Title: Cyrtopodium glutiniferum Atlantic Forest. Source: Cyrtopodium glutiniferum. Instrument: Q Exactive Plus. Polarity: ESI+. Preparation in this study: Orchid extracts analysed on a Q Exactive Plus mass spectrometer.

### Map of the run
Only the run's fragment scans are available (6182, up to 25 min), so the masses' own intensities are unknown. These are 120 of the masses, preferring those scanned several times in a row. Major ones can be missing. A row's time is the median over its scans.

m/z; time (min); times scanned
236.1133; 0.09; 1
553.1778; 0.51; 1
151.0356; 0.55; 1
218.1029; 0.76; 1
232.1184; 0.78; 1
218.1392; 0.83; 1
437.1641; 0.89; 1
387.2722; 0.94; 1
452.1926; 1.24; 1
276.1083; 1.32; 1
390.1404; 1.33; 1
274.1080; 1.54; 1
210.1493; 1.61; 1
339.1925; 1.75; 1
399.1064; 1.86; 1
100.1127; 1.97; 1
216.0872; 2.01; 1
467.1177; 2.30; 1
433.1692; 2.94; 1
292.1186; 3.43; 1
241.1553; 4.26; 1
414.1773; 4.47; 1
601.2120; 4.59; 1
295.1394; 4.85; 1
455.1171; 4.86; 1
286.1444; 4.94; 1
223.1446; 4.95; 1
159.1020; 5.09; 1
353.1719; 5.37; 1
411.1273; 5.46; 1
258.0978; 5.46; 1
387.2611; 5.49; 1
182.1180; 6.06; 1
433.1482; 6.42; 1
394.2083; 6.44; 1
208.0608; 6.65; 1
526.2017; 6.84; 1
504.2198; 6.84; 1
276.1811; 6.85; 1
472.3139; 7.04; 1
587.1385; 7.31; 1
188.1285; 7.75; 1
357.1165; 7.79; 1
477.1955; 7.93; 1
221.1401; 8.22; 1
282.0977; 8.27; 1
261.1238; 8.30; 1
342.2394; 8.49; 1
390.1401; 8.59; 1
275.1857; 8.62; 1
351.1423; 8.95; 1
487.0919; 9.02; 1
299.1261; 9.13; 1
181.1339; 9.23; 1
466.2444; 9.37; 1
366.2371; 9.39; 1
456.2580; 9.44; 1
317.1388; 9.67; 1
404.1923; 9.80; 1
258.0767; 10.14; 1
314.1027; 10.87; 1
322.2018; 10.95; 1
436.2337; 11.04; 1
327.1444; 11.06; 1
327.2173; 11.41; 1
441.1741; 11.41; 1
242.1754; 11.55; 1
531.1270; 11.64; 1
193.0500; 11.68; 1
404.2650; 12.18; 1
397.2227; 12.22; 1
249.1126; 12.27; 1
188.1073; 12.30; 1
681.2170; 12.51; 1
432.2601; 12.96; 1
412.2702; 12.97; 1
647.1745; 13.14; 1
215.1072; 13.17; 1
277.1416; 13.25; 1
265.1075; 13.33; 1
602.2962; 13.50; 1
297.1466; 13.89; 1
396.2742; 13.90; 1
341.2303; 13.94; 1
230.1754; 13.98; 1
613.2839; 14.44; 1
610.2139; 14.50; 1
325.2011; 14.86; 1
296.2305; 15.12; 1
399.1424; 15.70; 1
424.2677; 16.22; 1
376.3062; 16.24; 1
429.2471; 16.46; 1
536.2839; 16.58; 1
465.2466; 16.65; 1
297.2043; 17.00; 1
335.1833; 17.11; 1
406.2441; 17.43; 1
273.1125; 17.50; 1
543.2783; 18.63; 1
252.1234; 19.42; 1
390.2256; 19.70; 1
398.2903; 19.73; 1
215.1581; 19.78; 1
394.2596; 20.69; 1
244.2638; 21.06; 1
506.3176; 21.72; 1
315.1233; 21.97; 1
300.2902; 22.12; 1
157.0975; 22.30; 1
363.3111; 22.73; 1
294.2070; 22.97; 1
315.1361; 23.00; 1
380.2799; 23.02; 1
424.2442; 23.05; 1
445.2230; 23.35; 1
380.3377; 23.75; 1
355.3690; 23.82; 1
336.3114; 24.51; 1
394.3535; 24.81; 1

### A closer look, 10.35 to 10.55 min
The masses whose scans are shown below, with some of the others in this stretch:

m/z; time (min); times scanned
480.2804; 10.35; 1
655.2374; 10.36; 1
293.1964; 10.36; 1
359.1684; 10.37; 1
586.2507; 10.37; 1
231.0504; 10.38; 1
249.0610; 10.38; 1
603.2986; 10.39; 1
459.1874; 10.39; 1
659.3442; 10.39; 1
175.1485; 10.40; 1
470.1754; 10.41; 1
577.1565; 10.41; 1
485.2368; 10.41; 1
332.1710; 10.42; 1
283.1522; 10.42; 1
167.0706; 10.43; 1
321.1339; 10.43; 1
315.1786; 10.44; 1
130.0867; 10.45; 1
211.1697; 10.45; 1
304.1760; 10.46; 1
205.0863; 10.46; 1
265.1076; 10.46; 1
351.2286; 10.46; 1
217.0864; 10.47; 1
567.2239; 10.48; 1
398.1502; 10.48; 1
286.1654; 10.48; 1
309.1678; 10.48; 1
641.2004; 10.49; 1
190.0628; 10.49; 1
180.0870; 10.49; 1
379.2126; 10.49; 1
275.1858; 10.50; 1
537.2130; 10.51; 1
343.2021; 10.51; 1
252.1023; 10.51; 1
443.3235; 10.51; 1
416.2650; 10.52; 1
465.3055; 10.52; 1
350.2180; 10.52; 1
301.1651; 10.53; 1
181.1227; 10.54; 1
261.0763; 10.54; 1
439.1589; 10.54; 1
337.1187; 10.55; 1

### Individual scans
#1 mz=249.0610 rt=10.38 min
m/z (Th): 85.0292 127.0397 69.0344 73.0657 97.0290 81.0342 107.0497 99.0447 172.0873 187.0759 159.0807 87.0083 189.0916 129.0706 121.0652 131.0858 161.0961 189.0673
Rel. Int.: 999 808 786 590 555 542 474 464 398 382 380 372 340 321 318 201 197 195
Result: Neutral losses: C6H10O5 to 87.0083. Small ions: 127.0397 C6H7O3+, 99.0447 C5H7O2+, 97.0290 C5H5O2+, 87.0083 C3H3O3+, 85.0292 C4H5O2+, 81.0342 C5H5O+, 73.0657 C4H9O+.

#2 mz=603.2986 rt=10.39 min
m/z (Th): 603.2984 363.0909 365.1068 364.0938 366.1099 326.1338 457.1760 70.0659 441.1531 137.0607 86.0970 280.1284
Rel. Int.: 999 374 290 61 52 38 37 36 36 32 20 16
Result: Small ions: 137.0607 C8H9O2+, 86.0970 C5H12N+, 70.0659 C4H8N+.

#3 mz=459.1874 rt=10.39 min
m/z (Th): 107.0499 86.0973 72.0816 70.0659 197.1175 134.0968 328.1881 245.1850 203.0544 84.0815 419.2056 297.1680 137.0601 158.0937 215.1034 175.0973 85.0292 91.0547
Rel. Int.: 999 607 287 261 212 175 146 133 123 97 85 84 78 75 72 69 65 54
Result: Small ions: 158.0937 C6H12N3O2+, 134.0968 C9H12N+, 107.0499 C7H7O+, 91.0547 C7H7+, 86.0973 C5H12N+, 85.0292 C4H5O2+, 84.0815 C5H10N+, 72.0816 C4H10N+, 70.0659 C4H8N+.

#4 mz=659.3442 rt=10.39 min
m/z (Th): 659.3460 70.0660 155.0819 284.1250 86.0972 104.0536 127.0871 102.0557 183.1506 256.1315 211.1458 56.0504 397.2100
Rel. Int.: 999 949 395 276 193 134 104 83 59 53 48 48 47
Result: Small ions: 155.0819 C7H11N2O2+, 127.0871 C6H11N2O+, 102.0557 C4H8NO2+, 86.0972 C5H12N+, 70.0660 C4H8N+.

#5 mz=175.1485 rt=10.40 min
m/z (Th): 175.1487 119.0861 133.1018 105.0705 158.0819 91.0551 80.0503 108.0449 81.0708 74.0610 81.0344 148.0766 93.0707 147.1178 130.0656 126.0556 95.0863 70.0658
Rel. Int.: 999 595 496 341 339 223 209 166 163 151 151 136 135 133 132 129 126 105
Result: Neutral losses: C2H4 to 147.1178, C3H6 to 133.1018, C4H8 to 119.0861. Small ions: 147.1178 C11H15+, 133.1018 C10H13+, 119.0861 C9H11+, 105.0705 C8H9+, 95.0863 C7H11+, 93.0707 C7H9+, 91.0551 C7H7+, 81.0708 C6H9+.

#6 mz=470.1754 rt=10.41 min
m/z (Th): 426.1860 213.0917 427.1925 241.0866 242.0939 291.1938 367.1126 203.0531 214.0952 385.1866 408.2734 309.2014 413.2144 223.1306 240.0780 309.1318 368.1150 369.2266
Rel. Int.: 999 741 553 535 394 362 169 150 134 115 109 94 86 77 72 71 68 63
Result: Neutral losses: CO2 to 426.1860.

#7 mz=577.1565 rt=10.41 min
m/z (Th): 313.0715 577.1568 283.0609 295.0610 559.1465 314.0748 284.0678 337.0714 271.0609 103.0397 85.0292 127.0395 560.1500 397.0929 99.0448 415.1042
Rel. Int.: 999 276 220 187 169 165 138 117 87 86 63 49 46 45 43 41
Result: Tentatively Vitexin 6''-(3-hydroxy-3-methylglutarate), CC(O)(CC(=O)O)CC(=O)OCC1OC(c2c(O)cc(O)c3c(=O)cc(-c4ccc(O)cc4)oc23)C(O)C(O)C1O or a related isomer (C27H28O14, [M+H]+). Confidence 0.51. Likely class: Flavonoids.
Structure candidates for C27H28O14 [M+H]+, most likely first: Vitexin 6''-(3-hydroxy-3-methylglutarate), CC(O)(CC(=O)O)CC(=O)OCC1OC(c2c(O)cc(O)c3c(=O)cc(-c4ccc(O)cc4)oc23)C(O)C(O)C1O (34%); not listed (66%)
Peaks: 577.1568 precursor; 559.1465 C27H27O13+ (loss of H2O); 415.1042 C21H19O9+; 397.0929 C21H17O8+; 337.0714 C19H13O6+; 313.0715 C17H13O6+; 295.0610 C17H11O5+; 283.0609 C16H11O5+; 271.0609 C15H11O5+; 127.0395 C6H7O3+; 103.0397 C4H7O3+; 99.0448 C5H7O2+; 85.0292 C4H5O2+

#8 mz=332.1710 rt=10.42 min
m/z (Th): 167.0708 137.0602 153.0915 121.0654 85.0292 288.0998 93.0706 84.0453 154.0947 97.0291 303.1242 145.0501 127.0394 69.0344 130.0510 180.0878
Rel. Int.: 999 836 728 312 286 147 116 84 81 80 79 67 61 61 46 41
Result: Composition C15H26NO7+; not identified further. Confidence 1.00.
Peaks: 180.0878 C6H14NO5+; 167.0708 C9H11O3+; 153.0915 C9H13O2+; 145.0501 C6H9O4+; 137.0602 C8H9O2+; 127.0394 C6H7O3+; 121.0654 C8H9O+; 97.0291 C5H5O2+; 93.0706 C7H9+; 85.0292 C4H5O2+; 69.0344 C4H5O+

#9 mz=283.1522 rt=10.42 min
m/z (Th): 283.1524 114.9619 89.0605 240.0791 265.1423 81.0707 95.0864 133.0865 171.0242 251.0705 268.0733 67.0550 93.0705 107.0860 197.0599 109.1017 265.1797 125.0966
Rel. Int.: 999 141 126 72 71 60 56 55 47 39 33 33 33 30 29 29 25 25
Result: Best ion formula, uncertain: C13H24NaO5+. Confidence 0.82.
Peaks: 283.1524 precursor; 265.1423 C13H22NaO4+ (loss of H2O); 133.0865 C6H13O3+; 125.0966 C8H13O+; 109.1017 C8H13+; 107.0860 C8H11+; 95.0864 C7H11+; 93.0705 C7H9+; 89.0605 C4H9O2+; 81.0707 C6H9+; 67.0550 C5H7+

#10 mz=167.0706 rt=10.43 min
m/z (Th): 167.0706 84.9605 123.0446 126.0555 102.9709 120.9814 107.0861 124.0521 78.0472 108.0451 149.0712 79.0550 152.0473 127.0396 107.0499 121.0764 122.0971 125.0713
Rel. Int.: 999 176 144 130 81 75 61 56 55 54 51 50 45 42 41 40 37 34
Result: Composition C9H11O3+; not identified further.

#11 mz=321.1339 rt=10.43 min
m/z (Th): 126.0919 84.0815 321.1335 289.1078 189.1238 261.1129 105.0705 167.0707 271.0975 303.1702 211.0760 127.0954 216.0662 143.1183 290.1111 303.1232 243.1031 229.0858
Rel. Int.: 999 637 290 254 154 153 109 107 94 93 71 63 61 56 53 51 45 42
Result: Neutral losses: CH4O to 289.1078, C2H4O2 to 261.1129. Small ions: 143.1183 C7H15N2O+, 126.0919 C7H12NO+, 105.0705 C8H9+, 84.0815 C5H10N+.

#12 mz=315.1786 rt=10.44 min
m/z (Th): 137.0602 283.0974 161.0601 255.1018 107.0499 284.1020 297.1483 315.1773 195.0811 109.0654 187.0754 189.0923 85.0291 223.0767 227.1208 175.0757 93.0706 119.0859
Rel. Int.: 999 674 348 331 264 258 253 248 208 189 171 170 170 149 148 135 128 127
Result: Best ion formula, uncertain: C14H28NaO6+. This ion alone may not settle the call.

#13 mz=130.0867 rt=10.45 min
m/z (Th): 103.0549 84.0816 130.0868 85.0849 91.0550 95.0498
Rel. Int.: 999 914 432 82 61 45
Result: C6H12NO2+; most likely C6H11NO2 as [M+H]+. No structure assigned.

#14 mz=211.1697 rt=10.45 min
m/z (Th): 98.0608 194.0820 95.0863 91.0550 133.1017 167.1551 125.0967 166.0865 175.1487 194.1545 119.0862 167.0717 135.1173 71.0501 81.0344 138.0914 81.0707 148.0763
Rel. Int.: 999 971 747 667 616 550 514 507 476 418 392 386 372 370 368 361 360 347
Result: Neutral losses: 2 H2O to 175.1487. Small ions: 167.1551 C10H19N2+, 135.1173 C10H15+, 125.0967 C8H13O+, 95.0863 C7H11+, 81.0707 C6H9+, 81.0344 C5H5O+.

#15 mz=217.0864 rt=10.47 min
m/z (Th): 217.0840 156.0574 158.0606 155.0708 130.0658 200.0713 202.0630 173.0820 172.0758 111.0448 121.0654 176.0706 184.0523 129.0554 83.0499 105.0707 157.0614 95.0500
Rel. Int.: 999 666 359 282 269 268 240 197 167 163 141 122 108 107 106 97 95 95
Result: Small ions: 121.0654 C8H9O+, 111.0448 C6H7O2+, 105.0707 C8H9+, 95.0500 C6H7O+, 83.0499 C5H7O+.

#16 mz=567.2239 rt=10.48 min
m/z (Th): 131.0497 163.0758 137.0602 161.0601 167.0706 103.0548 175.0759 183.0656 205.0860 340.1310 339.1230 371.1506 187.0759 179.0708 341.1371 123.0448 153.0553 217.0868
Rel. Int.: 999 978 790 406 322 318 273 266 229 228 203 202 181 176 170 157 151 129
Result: C31H35O10+; most likely C31H36O11 as [M+H-H2O]+. No structure assigned. Confidence 0.83.
Structure candidates for C31H36O11 [M+H-H2O]+, most likely first: Hedyotol C, COc1cc(C(O)C(CO)Oc2c(OC)cc(C3OCC4C(c5ccc(O)c(OC)c5)OCC34)cc2OC)ccc1O (7%); COc1ccc(C(O)C(CO)Oc2c(OC)cc(C3OCC4C(c5ccc(O)c(OC)c5)OCC34)cc2OC)cc1O (5%); not listed (88%)
Peaks: 371.1506 C21H23O6+; 217.0868 C13H13O3+; 187.0759 C12H11O2+; 183.0656 C9H11O4+; 179.0708 C10H11O3+; 175.0759 C11H11O2+; 167.0706 C9H11O3+; 163.0758 C10H11O2+; 161.0601 C10H9O2+; 153.0553 C8H9O3+; 137.0602 C8H9O2+; 131.0497 C9H7O+; 123.0448 C7H7O2+; 103.0548 C8H7+

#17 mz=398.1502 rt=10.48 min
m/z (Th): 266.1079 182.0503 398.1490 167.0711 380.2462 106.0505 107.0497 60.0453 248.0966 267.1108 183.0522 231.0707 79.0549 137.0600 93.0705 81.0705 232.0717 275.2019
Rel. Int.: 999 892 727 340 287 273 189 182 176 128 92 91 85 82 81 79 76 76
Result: Neutral losses: C5H8O4 to 266.1079. Small ions: 107.0497 C7H7O+, 106.0505 C3H8NO3+, 93.0705 C7H9+, 81.0705 C6H9+, 79.0549 C6H7+.

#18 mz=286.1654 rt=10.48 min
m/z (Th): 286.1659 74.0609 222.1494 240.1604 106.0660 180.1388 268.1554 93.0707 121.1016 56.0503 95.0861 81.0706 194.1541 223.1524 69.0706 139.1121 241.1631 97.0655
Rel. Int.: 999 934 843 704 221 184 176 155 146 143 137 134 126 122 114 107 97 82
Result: Composition C14H24NO5+; not identified further. Confidence 0.99.
Peaks: 286.1659 precursor; 268.1554 C14H22NO4+ (loss of H2O); 240.1604 C13H22NO3+ (loss of CH2O2); 222.1494 C13H20NO2+ (loss of CH2O2 + H2O); 194.1541 C12H20NO+ (loss of C2H4O4); 180.1388 C11H18NO+; 139.1121 C9H15O+; 121.1016 C9H13+; 106.0660 C7H8N+; 97.0655 C6H9O+; 95.0861 C7H11+; 93.0707 C7H9+; 81.0706 C6H9+; 74.0609 C3H8NO+; 69.0706 C5H9+; 56.0503 C3H6N+

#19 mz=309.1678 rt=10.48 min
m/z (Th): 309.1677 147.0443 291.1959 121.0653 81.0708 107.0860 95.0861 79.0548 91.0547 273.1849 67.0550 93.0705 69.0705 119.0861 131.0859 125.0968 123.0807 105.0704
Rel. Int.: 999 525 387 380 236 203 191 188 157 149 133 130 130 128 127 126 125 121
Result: C15H26NaO5+; most likely C15H26O5 as [M+Na]+. No structure assigned. Confidence 0.78.
Peaks: 309.1677 precursor; 147.0443 C9H7O2+; 131.0859 C10H11+; 125.0968 C8H13O+; 123.0807 C8H11O+; 121.0653 C8H9O+; 119.0861 C9H11+; 107.0860 C8H11+; 105.0704 C8H9+; 95.0861 C7H11+; 93.0705 C7H9+; 91.0547 C7H7+; 81.0708 C6H9+; 79.0548 C6H7+; 69.0705 C5H9+; 67.0550 C5H7+

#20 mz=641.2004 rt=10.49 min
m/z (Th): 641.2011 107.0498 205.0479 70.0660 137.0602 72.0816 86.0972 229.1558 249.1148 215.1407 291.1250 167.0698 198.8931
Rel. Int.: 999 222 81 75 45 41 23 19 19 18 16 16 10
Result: Small ions: 107.0498 C7H7O+, 86.0972 C5H12N+, 72.0816 C4H10N+, 70.0660 C4H8N+.

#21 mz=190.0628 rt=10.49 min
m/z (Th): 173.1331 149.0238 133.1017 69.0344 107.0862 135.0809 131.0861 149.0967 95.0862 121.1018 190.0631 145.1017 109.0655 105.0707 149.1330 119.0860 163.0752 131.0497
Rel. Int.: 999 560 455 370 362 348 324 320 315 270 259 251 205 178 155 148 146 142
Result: Small ions: 149.0238 C8H5O3+, 109.0655 C7H9O+, 107.0862 C8H11+, 95.0862 C7H11+, 69.0344 C4H5O+.

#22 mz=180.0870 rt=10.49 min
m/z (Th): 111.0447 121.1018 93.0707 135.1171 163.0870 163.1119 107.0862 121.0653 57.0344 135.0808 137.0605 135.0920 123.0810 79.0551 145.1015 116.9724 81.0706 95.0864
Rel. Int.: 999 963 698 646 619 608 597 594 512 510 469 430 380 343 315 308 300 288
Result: Best ion formula, uncertain: C6H14NO5+. Possibly formed in the source. Some main peaks are unassigned, so the spectrum may be mixed.

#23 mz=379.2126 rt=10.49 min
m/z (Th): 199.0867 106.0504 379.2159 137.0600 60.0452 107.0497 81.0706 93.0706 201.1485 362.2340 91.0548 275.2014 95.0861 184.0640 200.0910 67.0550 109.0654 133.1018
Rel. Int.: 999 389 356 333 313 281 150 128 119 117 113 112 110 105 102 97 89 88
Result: Best ion formula, uncertain: C21H31O6+. This scan alone may not settle the call.

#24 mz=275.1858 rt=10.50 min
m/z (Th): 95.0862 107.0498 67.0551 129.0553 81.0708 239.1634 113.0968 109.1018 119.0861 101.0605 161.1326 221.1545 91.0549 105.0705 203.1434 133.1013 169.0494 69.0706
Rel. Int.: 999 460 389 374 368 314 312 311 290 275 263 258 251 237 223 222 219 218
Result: C14H27O5+; most likely C14H26O5 as [M+H]+. No structure assigned. Confidence 0.85.
Peaks: 221.1545 C14H21O2+ (loss of 3 H2O); 203.1434 C14H19O+; 161.1326 C12H17+; 133.1013 C10H13+; 129.0553 C6H9O3+; 119.0861 C9H11+; 113.0968 C7H13O+; 109.1018 C8H13+; 107.0498 C7H7O+; 105.0705 C8H9+; 101.0605 C5H9O2+; 95.0862 C7H11+; 91.0549 C7H7+; 81.0708 C6H9+; 69.0706 C5H9+; 67.0551 C5H7+

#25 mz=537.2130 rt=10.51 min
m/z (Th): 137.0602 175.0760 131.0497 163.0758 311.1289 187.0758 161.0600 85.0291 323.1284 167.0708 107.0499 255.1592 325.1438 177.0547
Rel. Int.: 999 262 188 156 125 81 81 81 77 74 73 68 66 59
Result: Best ion formula, uncertain: C30H33O9+. Confidence 0.77.
Structure candidates for C30H34O10 [M+H-H2O]+, most likely first: COc1cc(C(O)C(CO)Oc2ccc(C3Oc4c(OC)cc(C=CCO)cc4C3CO)cc2OC)ccc1O (18%); not listed (82%)
Peaks: 311.1289 C19H19O4+; 187.0758 C12H11O2+; 177.0547 C10H9O3+; 175.0760 C11H11O2+; 167.0708 C9H11O3+; 163.0758 C10H11O2+; 161.0600 C10H9O2+; 137.0602 C8H9O2+; 131.0497 C9H7O+; 107.0499 C7H7O+; 85.0291 C4H5O2+

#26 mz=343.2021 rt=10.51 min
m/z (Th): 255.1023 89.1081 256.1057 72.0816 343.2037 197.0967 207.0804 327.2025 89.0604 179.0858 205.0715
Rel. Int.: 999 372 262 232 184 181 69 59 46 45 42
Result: C20H27N2O3+; most likely C20H26N2O3 as [M+H]+. No structure assigned. Confidence 0.72.
Peaks: 343.2037 precursor; 255.1023 C16H15O3+ (loss of C4H12N2); 197.0967 C14H13O+; 179.0858 C14H11+; 89.1081 C4H13N2+; 72.0816 C4H10N+

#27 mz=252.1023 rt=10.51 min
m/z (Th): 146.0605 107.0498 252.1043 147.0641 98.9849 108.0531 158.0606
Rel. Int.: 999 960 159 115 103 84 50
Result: C16H14NO2+; most likely C16H13NO2 as [M+H]+. No structure assigned. Confidence 0.78.
Structure candidates for C16H13NO2 [M+H]+, most likely first: 1-[(4-hydroxyphenyl)methyl]indole-3-carbaldehyde, O=Cc1cn(Cc2ccc(O)cc2)c2ccccc12 (10%); not listed (90%)
Peaks: 252.1043 precursor; 158.0606 C10H8NO+ (loss of C6H6O); 146.0605 C9H8NO+; 107.0498 C7H7O+

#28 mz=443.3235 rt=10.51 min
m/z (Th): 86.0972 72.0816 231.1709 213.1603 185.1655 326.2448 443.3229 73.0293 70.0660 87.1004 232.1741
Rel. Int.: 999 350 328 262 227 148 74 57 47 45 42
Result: C22H43N4O5+; most likely C22H42N4O5 as [M+H]+. No structure assigned. Confidence 0.97. Likely class: Polypeptides.
Structure candidates for C22H42N4O5 [M+H]+, most likely first: CC(C)CC(NC(=O)C(NC(=O)C(CC(C)C)NC(=O)C(N)C(C)C)C(C)C)C(=O)O (11%); not listed (89%)
Peaks: 443.3229 precursor; 326.2448 C17H32N3O3+; 231.1709 C11H23N2O3+; 213.1603 C11H21N2O2+; 185.1655 C10H21N2O+; 86.0972 C5H12N+; 73.0293 C3H5O2+; 72.0816 C4H10N+; 70.0660 C4H8N+

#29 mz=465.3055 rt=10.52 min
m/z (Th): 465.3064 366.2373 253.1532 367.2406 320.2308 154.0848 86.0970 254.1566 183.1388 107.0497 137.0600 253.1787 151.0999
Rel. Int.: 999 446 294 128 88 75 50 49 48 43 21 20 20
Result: Comes out with scan 28, and the two masses fit one molecule, C22H42N4O5, as [M+H]+ there and [M+Na]+ here. That would make the ion C22H42N4NaO5+.
Peaks: 465.3064 precursor; 366.2373 C17H33N3NaO4+ (loss of C5H9NO); 253.1787 C13H26NaO3+; 253.1532 C11H22N2NaO3+; 183.1388 C11H19O2+; 154.0848 C6H13NNaO2+; 137.0600 C8H9O2+; 107.0497 C7H7O+; 86.0970 C5H12N+

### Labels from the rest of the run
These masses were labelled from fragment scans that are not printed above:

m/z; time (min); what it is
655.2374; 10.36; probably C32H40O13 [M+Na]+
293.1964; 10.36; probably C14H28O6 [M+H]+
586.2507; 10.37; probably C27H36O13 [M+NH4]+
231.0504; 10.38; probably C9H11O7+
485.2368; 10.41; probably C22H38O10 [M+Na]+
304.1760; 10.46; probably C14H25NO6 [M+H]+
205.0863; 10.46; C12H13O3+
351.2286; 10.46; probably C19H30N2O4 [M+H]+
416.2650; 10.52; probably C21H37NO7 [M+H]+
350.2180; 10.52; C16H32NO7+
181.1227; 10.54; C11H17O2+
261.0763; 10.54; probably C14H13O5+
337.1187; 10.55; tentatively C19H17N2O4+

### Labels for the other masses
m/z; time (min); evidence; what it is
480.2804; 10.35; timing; probably [M+NH4]+ of the molecule that gives 485.2368 (C22H38O10)
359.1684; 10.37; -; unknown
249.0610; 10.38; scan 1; unknown
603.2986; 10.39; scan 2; unknown
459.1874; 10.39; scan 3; unknown
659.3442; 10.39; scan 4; unknown
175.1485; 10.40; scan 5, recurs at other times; unknown (perhaps background, or a peak's tail)
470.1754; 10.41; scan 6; unknown
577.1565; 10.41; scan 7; tentatively Vitexin 6''-(3-hydroxy-3-methylglutarate) or an isomer, C27H28O14 [M+H]+
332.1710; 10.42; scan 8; C15H26NO7+
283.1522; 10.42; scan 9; tentatively C13H24NaO5+
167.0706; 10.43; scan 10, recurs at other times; probably C9H11O3+ (perhaps background, or a peak's tail)
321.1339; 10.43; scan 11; unknown
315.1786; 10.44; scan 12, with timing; probably [M+Na]+ of the molecule that gives 293.1964 (C14H28O6)
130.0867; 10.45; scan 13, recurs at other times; probably C6H11NO2 [M+H]+ (perhaps background, or a peak's tail)
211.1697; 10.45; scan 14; unknown
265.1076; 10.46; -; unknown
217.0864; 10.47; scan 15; unknown
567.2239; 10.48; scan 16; probably C31H36O11 [M+H-H2O]+
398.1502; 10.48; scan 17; unknown
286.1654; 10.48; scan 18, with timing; probably [M+H-H2O]+ of the molecule that gives 304.1760 (C14H25NO6)
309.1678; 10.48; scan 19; probably C15H26O5 [M+Na]+
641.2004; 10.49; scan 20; unknown
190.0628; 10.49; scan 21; unknown
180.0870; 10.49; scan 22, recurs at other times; tentatively C6H14NO5+ (the spectrum may be mixed) (perhaps background, or a peak's tail)
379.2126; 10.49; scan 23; tentatively C21H31O6+
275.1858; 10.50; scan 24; probably C14H26O5 [M+H]+
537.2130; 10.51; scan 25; tentatively C30H33O9+
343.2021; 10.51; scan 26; probably C20H26N2O3 [M+H]+
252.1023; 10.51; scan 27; probably C16H13NO2 [M+H]+
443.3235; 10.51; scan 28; probably C22H42N4O5 [M+H]+
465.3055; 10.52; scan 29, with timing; probably [M+Na]+ of the molecule that gives 443.3235 (C22H42N4O5)
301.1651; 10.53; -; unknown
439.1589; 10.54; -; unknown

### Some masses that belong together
- At 10.36 min, 2 masses probably come from one molecule, C14H28O6: 293.1964 [M+H]+ and 315.1786 [M+Na]+.
- At 10.41 min, 2 masses probably come from one molecule, C22H38O10: 485.2368 [M+Na]+ and 480.2804 [M+NH4]+.
- At 10.46 min, 2 masses probably come from one molecule, C14H25NO6: 304.1760 [M+H]+ and 286.1654 [M+H-H2O]+.
- At 10.51 min, 2 masses probably come from one molecule, C22H42N4O5: 443.3235 [M+H]+ and 465.3055 [M+Na]+.